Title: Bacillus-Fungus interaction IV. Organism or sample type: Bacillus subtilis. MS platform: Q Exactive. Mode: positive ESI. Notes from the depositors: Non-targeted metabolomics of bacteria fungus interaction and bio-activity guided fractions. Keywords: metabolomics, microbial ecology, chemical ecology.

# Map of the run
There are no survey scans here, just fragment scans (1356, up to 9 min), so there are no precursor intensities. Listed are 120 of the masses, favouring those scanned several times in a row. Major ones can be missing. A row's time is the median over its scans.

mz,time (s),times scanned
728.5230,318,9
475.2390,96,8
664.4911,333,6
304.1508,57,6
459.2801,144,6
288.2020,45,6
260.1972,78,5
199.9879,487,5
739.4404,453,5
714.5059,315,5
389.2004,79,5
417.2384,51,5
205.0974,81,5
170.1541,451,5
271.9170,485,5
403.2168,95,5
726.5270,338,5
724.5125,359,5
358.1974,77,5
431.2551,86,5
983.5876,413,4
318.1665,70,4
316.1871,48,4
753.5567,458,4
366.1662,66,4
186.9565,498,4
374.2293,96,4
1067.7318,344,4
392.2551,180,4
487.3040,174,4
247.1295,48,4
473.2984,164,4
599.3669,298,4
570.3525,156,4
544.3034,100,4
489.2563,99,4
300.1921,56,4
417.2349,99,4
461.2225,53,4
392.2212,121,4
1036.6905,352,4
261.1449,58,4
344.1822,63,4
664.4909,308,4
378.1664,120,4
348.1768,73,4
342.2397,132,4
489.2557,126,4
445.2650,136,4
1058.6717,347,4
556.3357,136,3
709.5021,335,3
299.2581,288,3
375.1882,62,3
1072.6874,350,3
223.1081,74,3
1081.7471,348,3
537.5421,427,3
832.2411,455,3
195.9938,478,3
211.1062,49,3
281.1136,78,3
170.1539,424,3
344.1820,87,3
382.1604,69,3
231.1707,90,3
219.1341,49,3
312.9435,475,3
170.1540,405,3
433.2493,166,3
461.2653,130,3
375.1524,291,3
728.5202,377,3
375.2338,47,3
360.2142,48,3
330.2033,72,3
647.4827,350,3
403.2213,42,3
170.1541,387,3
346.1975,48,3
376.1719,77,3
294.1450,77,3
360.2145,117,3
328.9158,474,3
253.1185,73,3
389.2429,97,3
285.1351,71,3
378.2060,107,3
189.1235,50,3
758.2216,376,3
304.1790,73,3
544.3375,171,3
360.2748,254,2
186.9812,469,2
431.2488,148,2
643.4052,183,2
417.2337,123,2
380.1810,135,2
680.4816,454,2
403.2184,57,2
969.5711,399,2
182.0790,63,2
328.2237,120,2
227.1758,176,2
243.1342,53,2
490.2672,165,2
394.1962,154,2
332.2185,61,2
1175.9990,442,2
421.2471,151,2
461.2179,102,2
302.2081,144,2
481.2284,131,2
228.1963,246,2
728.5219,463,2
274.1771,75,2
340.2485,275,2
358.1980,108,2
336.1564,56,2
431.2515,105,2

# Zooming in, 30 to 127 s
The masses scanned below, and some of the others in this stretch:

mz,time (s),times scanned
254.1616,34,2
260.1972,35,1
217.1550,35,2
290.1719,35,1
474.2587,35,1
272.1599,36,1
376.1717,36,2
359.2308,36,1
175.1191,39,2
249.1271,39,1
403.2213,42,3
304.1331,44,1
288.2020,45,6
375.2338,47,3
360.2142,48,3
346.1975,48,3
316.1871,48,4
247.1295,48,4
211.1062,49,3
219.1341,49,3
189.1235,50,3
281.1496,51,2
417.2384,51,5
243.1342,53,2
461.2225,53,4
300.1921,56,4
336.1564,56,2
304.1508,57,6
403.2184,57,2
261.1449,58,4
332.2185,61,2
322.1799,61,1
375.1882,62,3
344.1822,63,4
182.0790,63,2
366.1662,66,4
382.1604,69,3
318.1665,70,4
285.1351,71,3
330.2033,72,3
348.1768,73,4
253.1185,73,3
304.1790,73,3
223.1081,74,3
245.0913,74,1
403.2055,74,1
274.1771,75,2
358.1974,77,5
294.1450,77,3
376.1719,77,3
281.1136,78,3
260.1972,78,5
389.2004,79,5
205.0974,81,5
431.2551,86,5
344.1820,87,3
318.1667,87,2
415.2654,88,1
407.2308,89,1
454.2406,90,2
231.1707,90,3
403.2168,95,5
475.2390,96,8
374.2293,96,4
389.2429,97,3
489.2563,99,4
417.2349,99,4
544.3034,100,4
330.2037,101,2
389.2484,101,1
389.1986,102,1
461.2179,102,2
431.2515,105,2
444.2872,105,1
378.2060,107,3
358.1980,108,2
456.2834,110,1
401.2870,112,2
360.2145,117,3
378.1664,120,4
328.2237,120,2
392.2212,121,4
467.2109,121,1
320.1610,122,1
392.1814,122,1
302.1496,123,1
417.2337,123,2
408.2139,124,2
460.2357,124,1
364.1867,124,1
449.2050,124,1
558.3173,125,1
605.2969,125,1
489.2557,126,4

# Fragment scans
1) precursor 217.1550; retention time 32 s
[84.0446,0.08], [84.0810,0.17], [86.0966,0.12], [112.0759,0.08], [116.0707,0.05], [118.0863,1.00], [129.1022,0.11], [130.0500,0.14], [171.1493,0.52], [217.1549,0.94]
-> Ion C10H21N2O3+, likely [M+H]+ of C10H20N2O3; structure open. Confidence 0.99.
Peak assignments:
- m/z 217.1549 precursor
- m/z 171.1493 C9H19N2O+ loss of CH2O2
- m/z 130.0500 C5H8NO3+ loss of C5H13N
- m/z 129.1022 C6H13N2O+ loss of C4H8O2
- m/z 118.0863 C5H12NO2+ loss of C5H9NO
- m/z 116.0707 C5H10NO2+
- m/z 112.0759 C6H10NO+
- m/z 86.0966 C5H12N+
- m/z 84.0810 C5H10N+
- m/z 84.0446 C4H6NO+

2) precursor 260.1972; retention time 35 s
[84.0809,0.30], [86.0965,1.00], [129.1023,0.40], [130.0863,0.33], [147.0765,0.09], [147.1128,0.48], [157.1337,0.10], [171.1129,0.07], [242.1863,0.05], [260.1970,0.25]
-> Ion C12H26N3O3+, likely [M+H]+ of C12H25N3O3; structure open. Confidence 0.99. Likely class: Carboxylic acids and derivatives.
Candidates for C12H25N3O3 [M+H]+, with the chance of each:
- leucyllysine, CC(C)CC(N)C(=O)NC(CCCCN)C(=O)O (13%)
- isoleucyl-lysine, CCC(C)C(N)C(=O)NC(CCCCN)C(=O)O (4%)
- other (83%)
Peak assignments:
- m/z 260.1970 precursor
- m/z 242.1863 C12H24N3O2+ loss of H2O
- m/z 171.1129 C8H15N2O2+ loss of C4H11NO
- m/z 157.1337 C8H17N2O+
- m/z 147.1128 C6H15N2O2+
- m/z 147.0765 C5H11N2O3+
- m/z 130.0863 C6H12NO2+
- m/z 129.1023 C6H13N2O+
- m/z 86.0965 C5H12N+
- m/z 84.0809 C5H10N+

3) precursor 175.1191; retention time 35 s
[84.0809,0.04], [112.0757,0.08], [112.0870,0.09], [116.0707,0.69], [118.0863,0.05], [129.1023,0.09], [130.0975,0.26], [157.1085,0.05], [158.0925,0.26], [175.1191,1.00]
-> The ion is C6H15N4O2+. Confidence 1.00.
Peak assignments:
- m/z 175.1191 precursor
- m/z 158.0925 C6H12N3O2+ loss of NH3
- m/z 157.1085 C6H13N4O+ loss of H2O
- m/z 130.0975 C5H12N3O+ loss of CH3NO
- m/z 118.0863 C5H12NO2+ loss of CH3N3
- m/z 116.0707 C5H10NO2+ loss of CH5N3
- m/z 112.0870 C5H10N3+ loss of CH5NO2
- m/z 84.0809 C5H10N+ loss of CH5N3O2

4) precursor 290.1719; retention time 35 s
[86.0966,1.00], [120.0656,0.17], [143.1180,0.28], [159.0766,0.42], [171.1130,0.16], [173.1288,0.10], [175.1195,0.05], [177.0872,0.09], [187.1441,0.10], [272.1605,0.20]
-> Ion C12H24N3O5+, likely [M+H]+ of C12H23N3O5; structure open. Confidence 0.97.
Peak assignments:
- m/z 272.1605 C12H22N3O4+ loss of H2O
- m/z 187.1441 C9H19N2O2+
- m/z 177.0872 C6H13N2O4+
- m/z 173.1288 C8H17N2O2+
- m/z 171.1130 C8H15N2O2+
- m/z 159.0766 C6H11N2O3+
- m/z 143.1180 C7H15N2O+
- m/z 120.0656 C4H10NO3+
- m/z 86.0966 C5H12N+

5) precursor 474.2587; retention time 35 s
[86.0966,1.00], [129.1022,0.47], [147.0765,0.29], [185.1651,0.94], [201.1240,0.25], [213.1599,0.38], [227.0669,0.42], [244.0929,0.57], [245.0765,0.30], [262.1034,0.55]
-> Fragments with one fitting formula: 147.0765 C5H11N2O3+, 86.0966 C5H12N+. Commonly read as 86.0966 (leucine or isoleucine immonium), though other structures fit.

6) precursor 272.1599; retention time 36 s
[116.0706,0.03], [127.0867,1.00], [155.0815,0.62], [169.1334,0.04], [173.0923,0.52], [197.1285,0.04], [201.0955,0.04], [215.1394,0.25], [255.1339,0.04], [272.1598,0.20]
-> The ion is C12H22N3O4+. Confidence 1.00.
Peak assignments:
- m/z 272.1598 precursor
- m/z 215.1394 C10H19N2O3+ loss of C2H3NO
- m/z 173.0923 C7H13N2O3+ loss of C5H9NO
- m/z 155.0815 C7H11N2O2+
- m/z 127.0867 C6H11N2O+

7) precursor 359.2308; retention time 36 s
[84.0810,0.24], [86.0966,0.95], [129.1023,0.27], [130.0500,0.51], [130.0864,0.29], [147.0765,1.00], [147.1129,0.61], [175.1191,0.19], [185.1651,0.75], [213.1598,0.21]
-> Ion C16H31N4O5+, likely [M+H]+ of C16H30N4O5; structure open. Confidence 0.99. Likely class: Polypeptides.
Peak assignments:
- m/z 213.1598 C11H21N2O2+
- m/z 185.1651 C10H21N2O+
- m/z 175.1191 C6H15N4O2+
- m/z 147.1129 C6H15N2O2+
- m/z 147.0765 C5H11N2O3+
- m/z 130.0864 C6H12NO2+
- m/z 130.0500 C5H8NO3+
- m/z 129.1023 C6H13N2O+
- m/z 86.0966 C5H12N+
- m/z 84.0810 C5H10N+

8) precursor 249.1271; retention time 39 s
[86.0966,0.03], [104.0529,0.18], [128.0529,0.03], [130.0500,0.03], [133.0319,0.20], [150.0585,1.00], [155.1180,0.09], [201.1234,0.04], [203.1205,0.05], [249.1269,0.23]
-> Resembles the [M+H]+ spectrum of Met-C4:0 (CCCC(=O)NC(CCSC)C(=O)O, m/z 220.1002); the precursor differs by +CH3N. So [M+H]+ of C10H20N2O3S. Treat the relationship as a lead only.
Peak assignments:
- m/z 249.1269 precursor
- m/z 203.1205 C9H19N2OS+ loss of CH2O2
- m/z 201.1234 C9H17N2O3+ loss of CH4S
- m/z 155.1180 C8H15N2O+ loss of C2H6O2S
- m/z 150.0585 C5H12NO2S+ loss of C5H9NO
- m/z 133.0319 C5H9O2S+
- m/z 104.0529 C4H10NS+

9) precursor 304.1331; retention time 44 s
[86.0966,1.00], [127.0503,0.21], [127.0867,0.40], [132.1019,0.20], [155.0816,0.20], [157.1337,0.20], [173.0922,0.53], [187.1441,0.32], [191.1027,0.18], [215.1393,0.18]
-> Ion C12H22N3O4S+, likely [M+H]+ of C12H21N3O4S; structure open. Confidence 0.92.
Peak assignments:
- m/z 215.1393 C10H19N2O3+ loss of C2H3NOS
- m/z 191.1027 C7H15N2O4+
- m/z 187.1441 C9H19N2O2+
- m/z 173.0922 C7H13N2O3+
- m/z 157.1337 C8H17N2O+
- m/z 155.0816 C7H11N2O2+
- m/z 132.1019 C6H14NO2+
- m/z 127.0867 C6H11N2O+
- m/z 127.0503 C5H7N2O2+
- m/z 86.0966 C5H12N+

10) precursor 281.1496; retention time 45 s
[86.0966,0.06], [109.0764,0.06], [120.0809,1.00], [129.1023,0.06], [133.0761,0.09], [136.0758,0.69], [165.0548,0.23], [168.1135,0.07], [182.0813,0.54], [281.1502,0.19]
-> Ion C14H21N2O4+, likely [M+H]+ of C14H20N2O4; structure open. Confidence 0.96.
Candidates for C14H20N2O4 [M+H]+, with the chance of each:
- Val-Tyr, CC(C)C(N)C(=O)NC(Cc1ccc(O)cc1)C(=O)O (13%)
- 2-(5-aminopentanoylamino)-3-(4-hydroxyphenyl)propanoic acid, NCCCCC(=O)NC(Cc1ccc(O)cc1)C(=O)O (9%)
- Tyrosyl-Valine, CC(C)C(NC(=O)C(N)Cc1ccc(O)cc1)C(=O)O (6%)
- other (72%)
Peak assignments:
- m/z 281.1502 precursor
- m/z 182.0813 C9H12NO3+ loss of C5H9NO
- m/z 165.0548 C9H9O3+
- m/z 136.0758 C8H10NO+
- m/z 133.0761 C8H9N2+
- m/z 129.1023 C6H13N2O+
- m/z 120.0809 C8H10N+
- m/z 109.0764 C6H9N2+
- m/z 86.0966 C5H12N+

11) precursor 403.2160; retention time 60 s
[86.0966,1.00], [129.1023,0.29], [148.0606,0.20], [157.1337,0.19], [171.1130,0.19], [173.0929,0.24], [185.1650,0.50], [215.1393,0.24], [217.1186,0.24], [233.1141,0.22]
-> Fragments with one fitting formula: 86.0966 C5H12N+. Commonly read as 86.0966 (leucine or isoleucine immonium), though other structures fit.

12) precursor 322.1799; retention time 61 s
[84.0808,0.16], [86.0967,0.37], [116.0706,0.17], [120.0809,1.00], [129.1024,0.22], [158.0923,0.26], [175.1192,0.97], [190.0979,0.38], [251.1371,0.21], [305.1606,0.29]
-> Fragments with one fitting formula: 158.0923 C6H12N3O2+, 120.0809 C8H10N+, 116.0706 C5H10NO2+, 86.0967 C5H12N+, 84.0808 C5H10N+. Commonly read as 120.0809 (phenylalanine immonium), 86.0967 (leucine or isoleucine immonium), 84.0808 (lysine or pipecolate immonium), though other structures fit.

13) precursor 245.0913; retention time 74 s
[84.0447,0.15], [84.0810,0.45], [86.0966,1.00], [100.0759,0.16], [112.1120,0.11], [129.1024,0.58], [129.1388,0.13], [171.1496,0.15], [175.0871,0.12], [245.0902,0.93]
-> Likely Glycyl-phenylalanine, NCC(=O)NC(Cc1ccccc1)C(=O)O or a close isomer (C11H14N2O3, [M+Na]+). Confidence 0.82. Likely class: Carboxylic acids and derivatives. This ion alone may not settle the call.
Peak assignments:
- m/z 245.0902 precursor
- m/z 175.0871 C10H11N2O+ loss of CH3NaO2
- m/z 100.0759 C5H10NO+
- m/z 86.0966 C5H12N+
- m/z 84.0810 C5H10N+
- m/z 84.0447 C4H6NO+

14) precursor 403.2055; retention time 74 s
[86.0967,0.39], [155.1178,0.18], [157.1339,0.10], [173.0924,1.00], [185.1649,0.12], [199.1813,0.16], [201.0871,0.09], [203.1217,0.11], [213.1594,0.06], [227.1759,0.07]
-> Fragments with one fitting formula: 157.1339 C8H17N2O+, 86.0967 C5H12N+. Commonly read as 86.0967 (leucine or isoleucine immonium), though other structures fit.

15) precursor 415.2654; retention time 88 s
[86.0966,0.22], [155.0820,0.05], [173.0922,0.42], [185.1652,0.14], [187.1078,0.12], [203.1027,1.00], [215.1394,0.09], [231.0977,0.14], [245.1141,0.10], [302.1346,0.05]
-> Fragments with one fitting formula: 173.0922 C7H13N2O3+, 86.0966 C5H12N+. Commonly read as 86.0966 (leucine or isoleucine immonium), though other structures fit.

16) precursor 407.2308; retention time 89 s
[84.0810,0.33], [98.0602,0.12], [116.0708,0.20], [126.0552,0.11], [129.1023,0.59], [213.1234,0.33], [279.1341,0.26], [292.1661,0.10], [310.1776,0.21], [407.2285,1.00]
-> Fragments with one fitting formula: 126.0552 C6H8NO2+, 116.0708 C5H10NO2+, 84.0810 C5H10N+. Commonly read as 84.0810 (lysine or pipecolate immonium), though other structures fit.

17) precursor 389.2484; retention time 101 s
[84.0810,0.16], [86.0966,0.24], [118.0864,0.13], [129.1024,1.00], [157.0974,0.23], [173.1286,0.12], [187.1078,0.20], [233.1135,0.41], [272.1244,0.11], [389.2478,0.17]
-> Fragments with one fitting formula: 157.0974 C7H13N2O2+, 118.0864 C5H12NO2+, 86.0966 C5H12N+, 84.0810 C5H10N+. Commonly read as 86.0966 (leucine or isoleucine immonium), 84.0810 (lysine or pipecolate immonium), though other structures fit.

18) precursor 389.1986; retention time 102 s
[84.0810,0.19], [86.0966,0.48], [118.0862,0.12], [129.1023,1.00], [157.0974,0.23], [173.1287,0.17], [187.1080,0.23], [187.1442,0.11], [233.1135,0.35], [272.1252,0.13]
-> Fragments with one fitting formula: 118.0862 C5H12NO2+, 86.0966 C5H12N+, 84.0810 C5H10N+. Commonly read as 86.0966 (leucine or isoleucine immonium), 84.0810 (lysine or pipecolate immonium), though other structures fit.

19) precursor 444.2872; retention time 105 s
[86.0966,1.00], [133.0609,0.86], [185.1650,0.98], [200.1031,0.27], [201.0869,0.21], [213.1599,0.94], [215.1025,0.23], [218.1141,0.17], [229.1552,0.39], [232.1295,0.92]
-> Fragments with one fitting formula: 86.0966 C5H12N+. Commonly read as 86.0966 (leucine or isoleucine immonium), though other structures fit. Ranked ion formulas (unconfirmed): C25H38N3O4+, score 0.08.

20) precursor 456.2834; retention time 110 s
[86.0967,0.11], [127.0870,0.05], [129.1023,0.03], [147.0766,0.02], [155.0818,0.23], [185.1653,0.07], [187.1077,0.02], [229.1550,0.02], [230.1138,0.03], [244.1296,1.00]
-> Best ion formula, uncertain: C21H38N5O6+. Confidence 0.83.
Peak assignments:
- m/z 244.1296 C10H18N3O4+
- m/z 185.1653 C10H21N2O+
- m/z 155.0818 C7H11N2O2+
- m/z 127.0870 C6H11N2O+
- m/z 86.0967 C5H12N+

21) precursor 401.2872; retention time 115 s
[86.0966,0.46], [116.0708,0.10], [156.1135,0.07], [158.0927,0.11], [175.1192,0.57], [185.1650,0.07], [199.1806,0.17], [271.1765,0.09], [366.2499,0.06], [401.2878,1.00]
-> isoleucylleucylarginine, CCC(C)C(N)C(=O)NC(CC(C)C)C(=O)NC(CCCN=C(N)N)C(=O)O or a close isomer (C18H36N6O4, [M+H]+). Confidence 0.93.
Peak assignments:
- m/z 401.2878 precursor
- m/z 366.2499 C18H32N5O3+ loss of H2O + NH3
- m/z 271.1765 C12H23N4O3+
- m/z 199.1806 C11H23N2O+
- m/z 185.1650 C10H21N2O+
- m/z 175.1192 C6H15N4O2+
- m/z 158.0927 C6H12N3O2+
- m/z 156.1135 C7H14N3O+
- m/z 116.0708 C5H10NO2+
- m/z 86.0966 C5H12N+

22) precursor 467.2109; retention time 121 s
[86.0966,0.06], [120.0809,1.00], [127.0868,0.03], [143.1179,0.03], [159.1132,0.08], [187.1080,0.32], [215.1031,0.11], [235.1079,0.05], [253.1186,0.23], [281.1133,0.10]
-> Fragments with one fitting formula: 120.0809 C8H10N+, 86.0966 C5H12N+. Commonly read as 120.0809 (phenylalanine immonium), though other structures fit.

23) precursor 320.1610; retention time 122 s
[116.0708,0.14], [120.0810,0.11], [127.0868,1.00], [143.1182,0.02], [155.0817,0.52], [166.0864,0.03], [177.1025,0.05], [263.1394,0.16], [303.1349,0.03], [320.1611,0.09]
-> Likely Gly-Pro-Phe, NCC(=O)N1CCCC1C(=O)NC(Cc1ccccc1)C(=O)O or a close isomer (C16H21N3O4, [M+H]+). Confidence 0.74.
Peak assignments:
- m/z 320.1611 precursor
- m/z 263.1394 C14H19N2O3+ loss of C2H3NO
- m/z 177.1025 C10H13N2O+
- m/z 155.0817 C7H11N2O2+
- m/z 127.0868 C6H11N2O+
- m/z 120.0810 C8H10N+
- m/z 116.0708 C5H10NO2+

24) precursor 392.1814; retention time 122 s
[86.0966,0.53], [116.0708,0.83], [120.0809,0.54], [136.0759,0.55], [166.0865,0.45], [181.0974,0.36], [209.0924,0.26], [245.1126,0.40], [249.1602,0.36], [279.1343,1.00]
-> [M+H]+ of C19H25N3O6; a weak lead is Glu-Phe-Pro, NC(CCC(=O)O)C(=O)NC(Cc1ccccc1)C(=O)N1CCCC1C(=O)O or something close to it. Confidence 0.50.
Candidates for C19H25N3O6 [M+H]+, with the chance of each:
- Glu-Phe-Pro, NC(CCC(=O)O)C(=O)NC(Cc1ccccc1)C(=O)N1CCCC1C(=O)O (15%)
- other (85%)
Peak assignments:
- m/z 279.1343 C14H19N2O4+
- m/z 249.1602 C14H21N2O2+
- m/z 245.1126 C10H17N2O5+
- m/z 209.0924 C10H13N2O3+
- m/z 181.0974 C9H13N2O2+
- m/z 166.0865 C9H12NO2+
- m/z 136.0759 C8H10NO+
- m/z 120.0809 C8H10N+
- m/z 116.0708 C5H10NO2+
- m/z 86.0966 C5H12N+

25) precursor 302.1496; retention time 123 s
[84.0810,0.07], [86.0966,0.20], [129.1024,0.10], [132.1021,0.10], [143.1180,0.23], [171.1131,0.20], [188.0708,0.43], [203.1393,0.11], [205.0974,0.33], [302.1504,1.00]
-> Likely prolyltryptophan, O=C(O)C(Cc1c[nH]c2ccccc12)NC(=O)C1CCCN1 or a close isomer (C16H19N3O3, [M+H]+). Confidence 0.73.
Peak assignments:
- m/z 302.1504 precursor
- m/z 205.0974 C11H13N2O2+ loss of C5H7NO
- m/z 188.0708 C11H10NO2+
- m/z 171.1131 C8H15N2O2+
- m/z 143.1180 C7H15N2O+
- m/z 132.1021 C6H14NO2+
- m/z 129.1024 C6H13N2O+
- m/z 86.0966 C5H12N+
- m/z 84.0810 C5H10N+

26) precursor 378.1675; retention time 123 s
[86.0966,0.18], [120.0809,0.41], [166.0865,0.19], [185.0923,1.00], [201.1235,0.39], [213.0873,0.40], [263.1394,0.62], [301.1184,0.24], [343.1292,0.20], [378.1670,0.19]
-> [M+H]+ of C18H23N3O6; a weak lead is Asp-Pro-Phe, NC(CC(=O)O)C(=O)N1CCCC1C(=O)NC(Cc1ccccc1)C(=O)O or something close to it. Confidence 0.53.
Peak assignments:
- m/z 378.1670 precursor
- m/z 343.1292 C18H19N2O5+ loss of H2O + NH3
- m/z 301.1184 C16H17N2O4+ loss of C2H7NO2
- m/z 263.1394 C14H19N2O3+
- m/z 213.0873 C9H13N2O4+
- m/z 201.1235 C9H17N2O3+
- m/z 185.0923 C8H13N2O3+
- m/z 166.0865 C9H12NO2+
- m/z 120.0809 C8H10N+
- m/z 86.0966 C5H12N+

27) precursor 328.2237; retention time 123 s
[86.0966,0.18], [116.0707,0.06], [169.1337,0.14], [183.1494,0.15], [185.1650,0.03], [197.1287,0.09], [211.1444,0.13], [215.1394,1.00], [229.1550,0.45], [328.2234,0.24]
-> Ion C16H30N3O4+, likely [M+H]+ of C16H29N3O4; structure open. Confidence 0.99.
Candidates for C16H29N3O4 [M+H]+, with the chance of each:
- Ile-Pro-Val, CCC(C)C(N)C(=O)N1CCCC1C(=O)NC(C(=O)O)C(C)C (28%)
- Leu-Pro-Val, CC(C)CC(N)C(=O)N1CCCC1C(=O)NC(C(=O)O)C(C)C (14%)
- Diprotin B, CC(C)CC(NC(=O)C1CCCN1C(=O)C(N)C(C)C)C(=O)O (8%)
- CCC(C)C(NC(=O)C1CCCN1C(=O)C(N)C(C)C)C(=O)O (6%)
- other (44%)
Peak assignments:
- m/z 328.2234 precursor
- m/z 229.1550 C11H21N2O3+ loss of C5H9NO
- m/z 215.1394 C10H19N2O3+
- m/z 211.1444 C11H19N2O2+
- m/z 197.1287 C10H17N2O2+
- m/z 183.1494 C10H19N2O+
- m/z 169.1337 C9H17N2O+
- m/z 116.0707 C5H10NO2+
- m/z 86.0966 C5H12N+

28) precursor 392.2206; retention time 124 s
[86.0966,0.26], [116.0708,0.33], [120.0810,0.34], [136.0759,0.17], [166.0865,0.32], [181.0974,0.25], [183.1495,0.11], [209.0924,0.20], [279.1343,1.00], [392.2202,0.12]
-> [M+H]+ of C20H29N3O5; a weak lead is Ile-Pro-Tyr, CCC(C)C(N)C(=O)N1CCCC1C(=O)NC(Cc1ccc(O)cc1)C(=O)O or something close to it. Confidence 0.51.
Peak assignments:
- m/z 392.2202 precursor
- m/z 279.1343 C14H19N2O4+
- m/z 209.0924 C10H13N2O3+
- m/z 183.1495 C10H19N2O+
- m/z 181.0974 C9H13N2O2+
- m/z 166.0865 C9H12NO2+
- m/z 136.0759 C8H10NO+
- m/z 120.0810 C8H10N+
- m/z 116.0708 C5H10NO2+
- m/z 86.0966 C5H12N+

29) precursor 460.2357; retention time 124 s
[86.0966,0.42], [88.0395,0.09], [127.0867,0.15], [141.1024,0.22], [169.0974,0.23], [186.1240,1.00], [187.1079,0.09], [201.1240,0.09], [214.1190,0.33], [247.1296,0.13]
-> Fragments with one fitting formula: 88.0395 C3H6NO2+, 86.0966 C5H12N+. Commonly read as 86.0966 (leucine or isoleucine immonium), though other structures fit.

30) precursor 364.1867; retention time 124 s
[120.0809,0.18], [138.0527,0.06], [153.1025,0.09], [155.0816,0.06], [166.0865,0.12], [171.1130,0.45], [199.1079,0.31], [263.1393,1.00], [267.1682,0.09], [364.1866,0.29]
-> Likely Thr-Pro-Phe, CC(O)C(N)C(=O)N1CCCC1C(=O)NC(Cc1ccccc1)C(=O)O or a close isomer (C18H25N3O5, [M+H]+). Confidence 0.76.
Peak assignments:
- m/z 364.1866 precursor
- m/z 263.1393 C14H19N2O3+
- m/z 199.1079 C9H15N2O3+
- m/z 171.1130 C8H15N2O2+
- m/z 166.0865 C9H12NO2+
- m/z 155.0816 C7H11N2O2+
- m/z 153.1025 C8H13N2O+
- m/z 120.0809 C8H10N+

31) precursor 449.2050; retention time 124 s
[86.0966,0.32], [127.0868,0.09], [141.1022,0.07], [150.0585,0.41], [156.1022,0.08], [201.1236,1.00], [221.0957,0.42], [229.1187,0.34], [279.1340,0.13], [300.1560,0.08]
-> Fragments with one fitting formula: 156.1022 C8H14NO2+, 127.0868 C6H11N2O+, 86.0966 C5H12N+. Commonly read as 86.0966 (leucine or isoleucine immonium), though other structures fit.

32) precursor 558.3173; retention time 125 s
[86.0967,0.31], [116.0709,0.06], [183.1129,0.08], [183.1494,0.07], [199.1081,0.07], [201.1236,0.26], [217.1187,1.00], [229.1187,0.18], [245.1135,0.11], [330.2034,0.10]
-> Ion C25H44N5O9+, likely [M+H]+ of C25H43N5O9; structure open. Confidence 0.83. Likely class: Polypeptides.
Peak assignments:
- m/z 330.2034 C15H28N3O5+
- m/z 245.1135 C10H17N2O5+
- m/z 229.1187 C10H17N2O4+
- m/z 217.1187 C9H17N2O4+
- m/z 201.1236 C9H17N2O3+
- m/z 199.1081 C9H15N2O3+
- m/z 183.1494 C10H19N2O+
- m/z 183.1129 C9H15N2O2+
- m/z 116.0709 C5H10NO2+
- m/z 86.0967 C5H12N+

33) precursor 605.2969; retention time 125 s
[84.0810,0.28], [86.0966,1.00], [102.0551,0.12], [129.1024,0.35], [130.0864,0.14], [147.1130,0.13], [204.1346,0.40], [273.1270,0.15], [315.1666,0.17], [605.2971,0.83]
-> Ion C25H45N6O9S+, likely [M+H]+ of C25H44N6O9S; structure open. Confidence 0.81.
Peak assignments:
- m/z 605.2971 precursor
- m/z 204.1346 C8H18N3O3+
- m/z 147.1130 C6H15N2O2+
- m/z 130.0864 C6H12NO2+
- m/z 129.1024 C6H13N2O+
- m/z 102.0551 C4H8NO2+
- m/z 86.0966 C5H12N+
- m/z 84.0810 C5H10N+

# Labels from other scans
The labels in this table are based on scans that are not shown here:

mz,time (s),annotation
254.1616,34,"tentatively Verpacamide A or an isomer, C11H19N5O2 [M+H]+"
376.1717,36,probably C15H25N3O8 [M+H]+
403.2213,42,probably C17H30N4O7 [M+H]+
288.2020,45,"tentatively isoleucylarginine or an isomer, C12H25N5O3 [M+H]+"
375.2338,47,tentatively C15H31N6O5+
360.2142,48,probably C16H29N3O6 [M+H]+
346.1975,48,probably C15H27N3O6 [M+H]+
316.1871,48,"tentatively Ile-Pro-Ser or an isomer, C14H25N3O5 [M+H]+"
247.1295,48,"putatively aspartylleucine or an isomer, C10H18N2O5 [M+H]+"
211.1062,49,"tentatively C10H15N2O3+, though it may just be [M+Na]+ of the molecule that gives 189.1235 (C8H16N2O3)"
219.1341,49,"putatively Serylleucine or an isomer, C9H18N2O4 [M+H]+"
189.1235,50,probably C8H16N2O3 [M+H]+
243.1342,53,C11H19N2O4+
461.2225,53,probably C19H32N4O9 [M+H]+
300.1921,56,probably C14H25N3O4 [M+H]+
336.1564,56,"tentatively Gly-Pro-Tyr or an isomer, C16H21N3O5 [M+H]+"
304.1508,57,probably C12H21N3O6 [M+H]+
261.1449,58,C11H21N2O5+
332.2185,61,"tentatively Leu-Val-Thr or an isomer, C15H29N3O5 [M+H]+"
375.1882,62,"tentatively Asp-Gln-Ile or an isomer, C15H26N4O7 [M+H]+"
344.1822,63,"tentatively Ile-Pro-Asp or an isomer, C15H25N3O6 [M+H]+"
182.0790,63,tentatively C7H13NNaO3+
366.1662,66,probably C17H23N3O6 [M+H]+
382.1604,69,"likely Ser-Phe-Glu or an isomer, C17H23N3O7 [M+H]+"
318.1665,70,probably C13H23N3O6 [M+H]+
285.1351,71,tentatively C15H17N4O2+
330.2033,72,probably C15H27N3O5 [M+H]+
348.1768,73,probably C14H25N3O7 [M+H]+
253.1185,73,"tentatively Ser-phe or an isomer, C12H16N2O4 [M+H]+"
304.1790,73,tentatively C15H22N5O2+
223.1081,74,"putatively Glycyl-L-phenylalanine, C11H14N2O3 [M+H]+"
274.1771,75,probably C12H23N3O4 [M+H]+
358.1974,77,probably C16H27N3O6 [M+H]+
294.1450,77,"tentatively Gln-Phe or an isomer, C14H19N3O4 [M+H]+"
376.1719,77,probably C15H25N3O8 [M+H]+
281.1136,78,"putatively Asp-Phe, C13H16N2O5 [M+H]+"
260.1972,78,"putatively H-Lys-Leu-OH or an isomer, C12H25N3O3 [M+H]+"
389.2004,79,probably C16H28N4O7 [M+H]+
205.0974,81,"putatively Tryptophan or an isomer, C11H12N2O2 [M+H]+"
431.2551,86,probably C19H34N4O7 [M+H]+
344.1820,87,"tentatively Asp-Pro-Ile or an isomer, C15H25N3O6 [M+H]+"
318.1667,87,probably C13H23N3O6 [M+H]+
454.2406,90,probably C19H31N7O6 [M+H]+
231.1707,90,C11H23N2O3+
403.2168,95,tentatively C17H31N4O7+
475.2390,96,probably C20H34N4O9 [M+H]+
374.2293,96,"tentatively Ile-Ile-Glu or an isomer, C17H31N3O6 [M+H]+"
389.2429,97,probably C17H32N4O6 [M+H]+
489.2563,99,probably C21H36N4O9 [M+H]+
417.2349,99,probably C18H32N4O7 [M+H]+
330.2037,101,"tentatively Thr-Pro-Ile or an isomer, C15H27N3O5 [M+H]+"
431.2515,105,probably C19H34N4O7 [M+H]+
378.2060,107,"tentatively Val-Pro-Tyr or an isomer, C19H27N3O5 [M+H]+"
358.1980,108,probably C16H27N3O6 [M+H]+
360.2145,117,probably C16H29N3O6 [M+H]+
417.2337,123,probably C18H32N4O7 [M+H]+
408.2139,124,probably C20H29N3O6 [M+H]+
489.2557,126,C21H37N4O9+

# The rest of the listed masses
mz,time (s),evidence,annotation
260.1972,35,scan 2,probably C12H25N3O3 [M+H]+
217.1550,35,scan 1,probably C10H20N2O3 [M+H]+
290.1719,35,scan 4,probably C12H23N3O5 [M+H]+
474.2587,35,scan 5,unlabelled
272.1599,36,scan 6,C12H22N3O4+
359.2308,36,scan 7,probably C16H30N4O5 [M+H]+
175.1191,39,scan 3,C6H15N4O2+
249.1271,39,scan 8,probably C10H20N2O3S [M+H]+
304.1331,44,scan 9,probably C12H21N3O4S [M+H]+
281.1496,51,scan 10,probably C14H20N2O4 [M+H]+
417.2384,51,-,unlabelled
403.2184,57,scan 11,unlabelled
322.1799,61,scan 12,unlabelled
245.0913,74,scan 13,"likely Glycyl-phenylalanine or an isomer, C11H14N2O3 [M+Na]+"
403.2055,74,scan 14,unlabelled
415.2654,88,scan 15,unlabelled
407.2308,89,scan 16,unlabelled
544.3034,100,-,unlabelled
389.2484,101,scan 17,unlabelled
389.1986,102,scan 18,unlabelled
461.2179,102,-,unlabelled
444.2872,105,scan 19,unlabelled
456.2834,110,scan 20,tentatively C21H38N5O6+
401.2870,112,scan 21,"isoleucylleucylarginine or an isomer, C18H36N6O4 [M+H]+"
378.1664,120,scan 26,"tentatively Asp-Pro-Phe or an isomer, C18H23N3O6 [M+H]+"
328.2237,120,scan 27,probably C16H29N3O4 [M+H]+
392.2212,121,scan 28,"tentatively Ile-Pro-Tyr or an isomer, C20H29N3O5 [M+H]+"
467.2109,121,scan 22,unlabelled
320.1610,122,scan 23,"likely Gly-Pro-Phe or an isomer, C16H21N3O4 [M+H]+"
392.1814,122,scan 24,"tentatively Glu-Phe-Pro or an isomer, C19H25N3O6 [M+H]+"
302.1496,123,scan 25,"likely prolyltryptophan or an isomer, C16H19N3O3 [M+H]+"
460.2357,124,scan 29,unlabelled
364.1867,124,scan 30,"likely Thr-Pro-Phe or an isomer, C18H25N3O5 [M+H]+"
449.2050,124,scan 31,unlabelled
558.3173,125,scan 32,probably C25H43N5O9 [M+H]+
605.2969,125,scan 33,probably C25H44N6O9S [M+H]+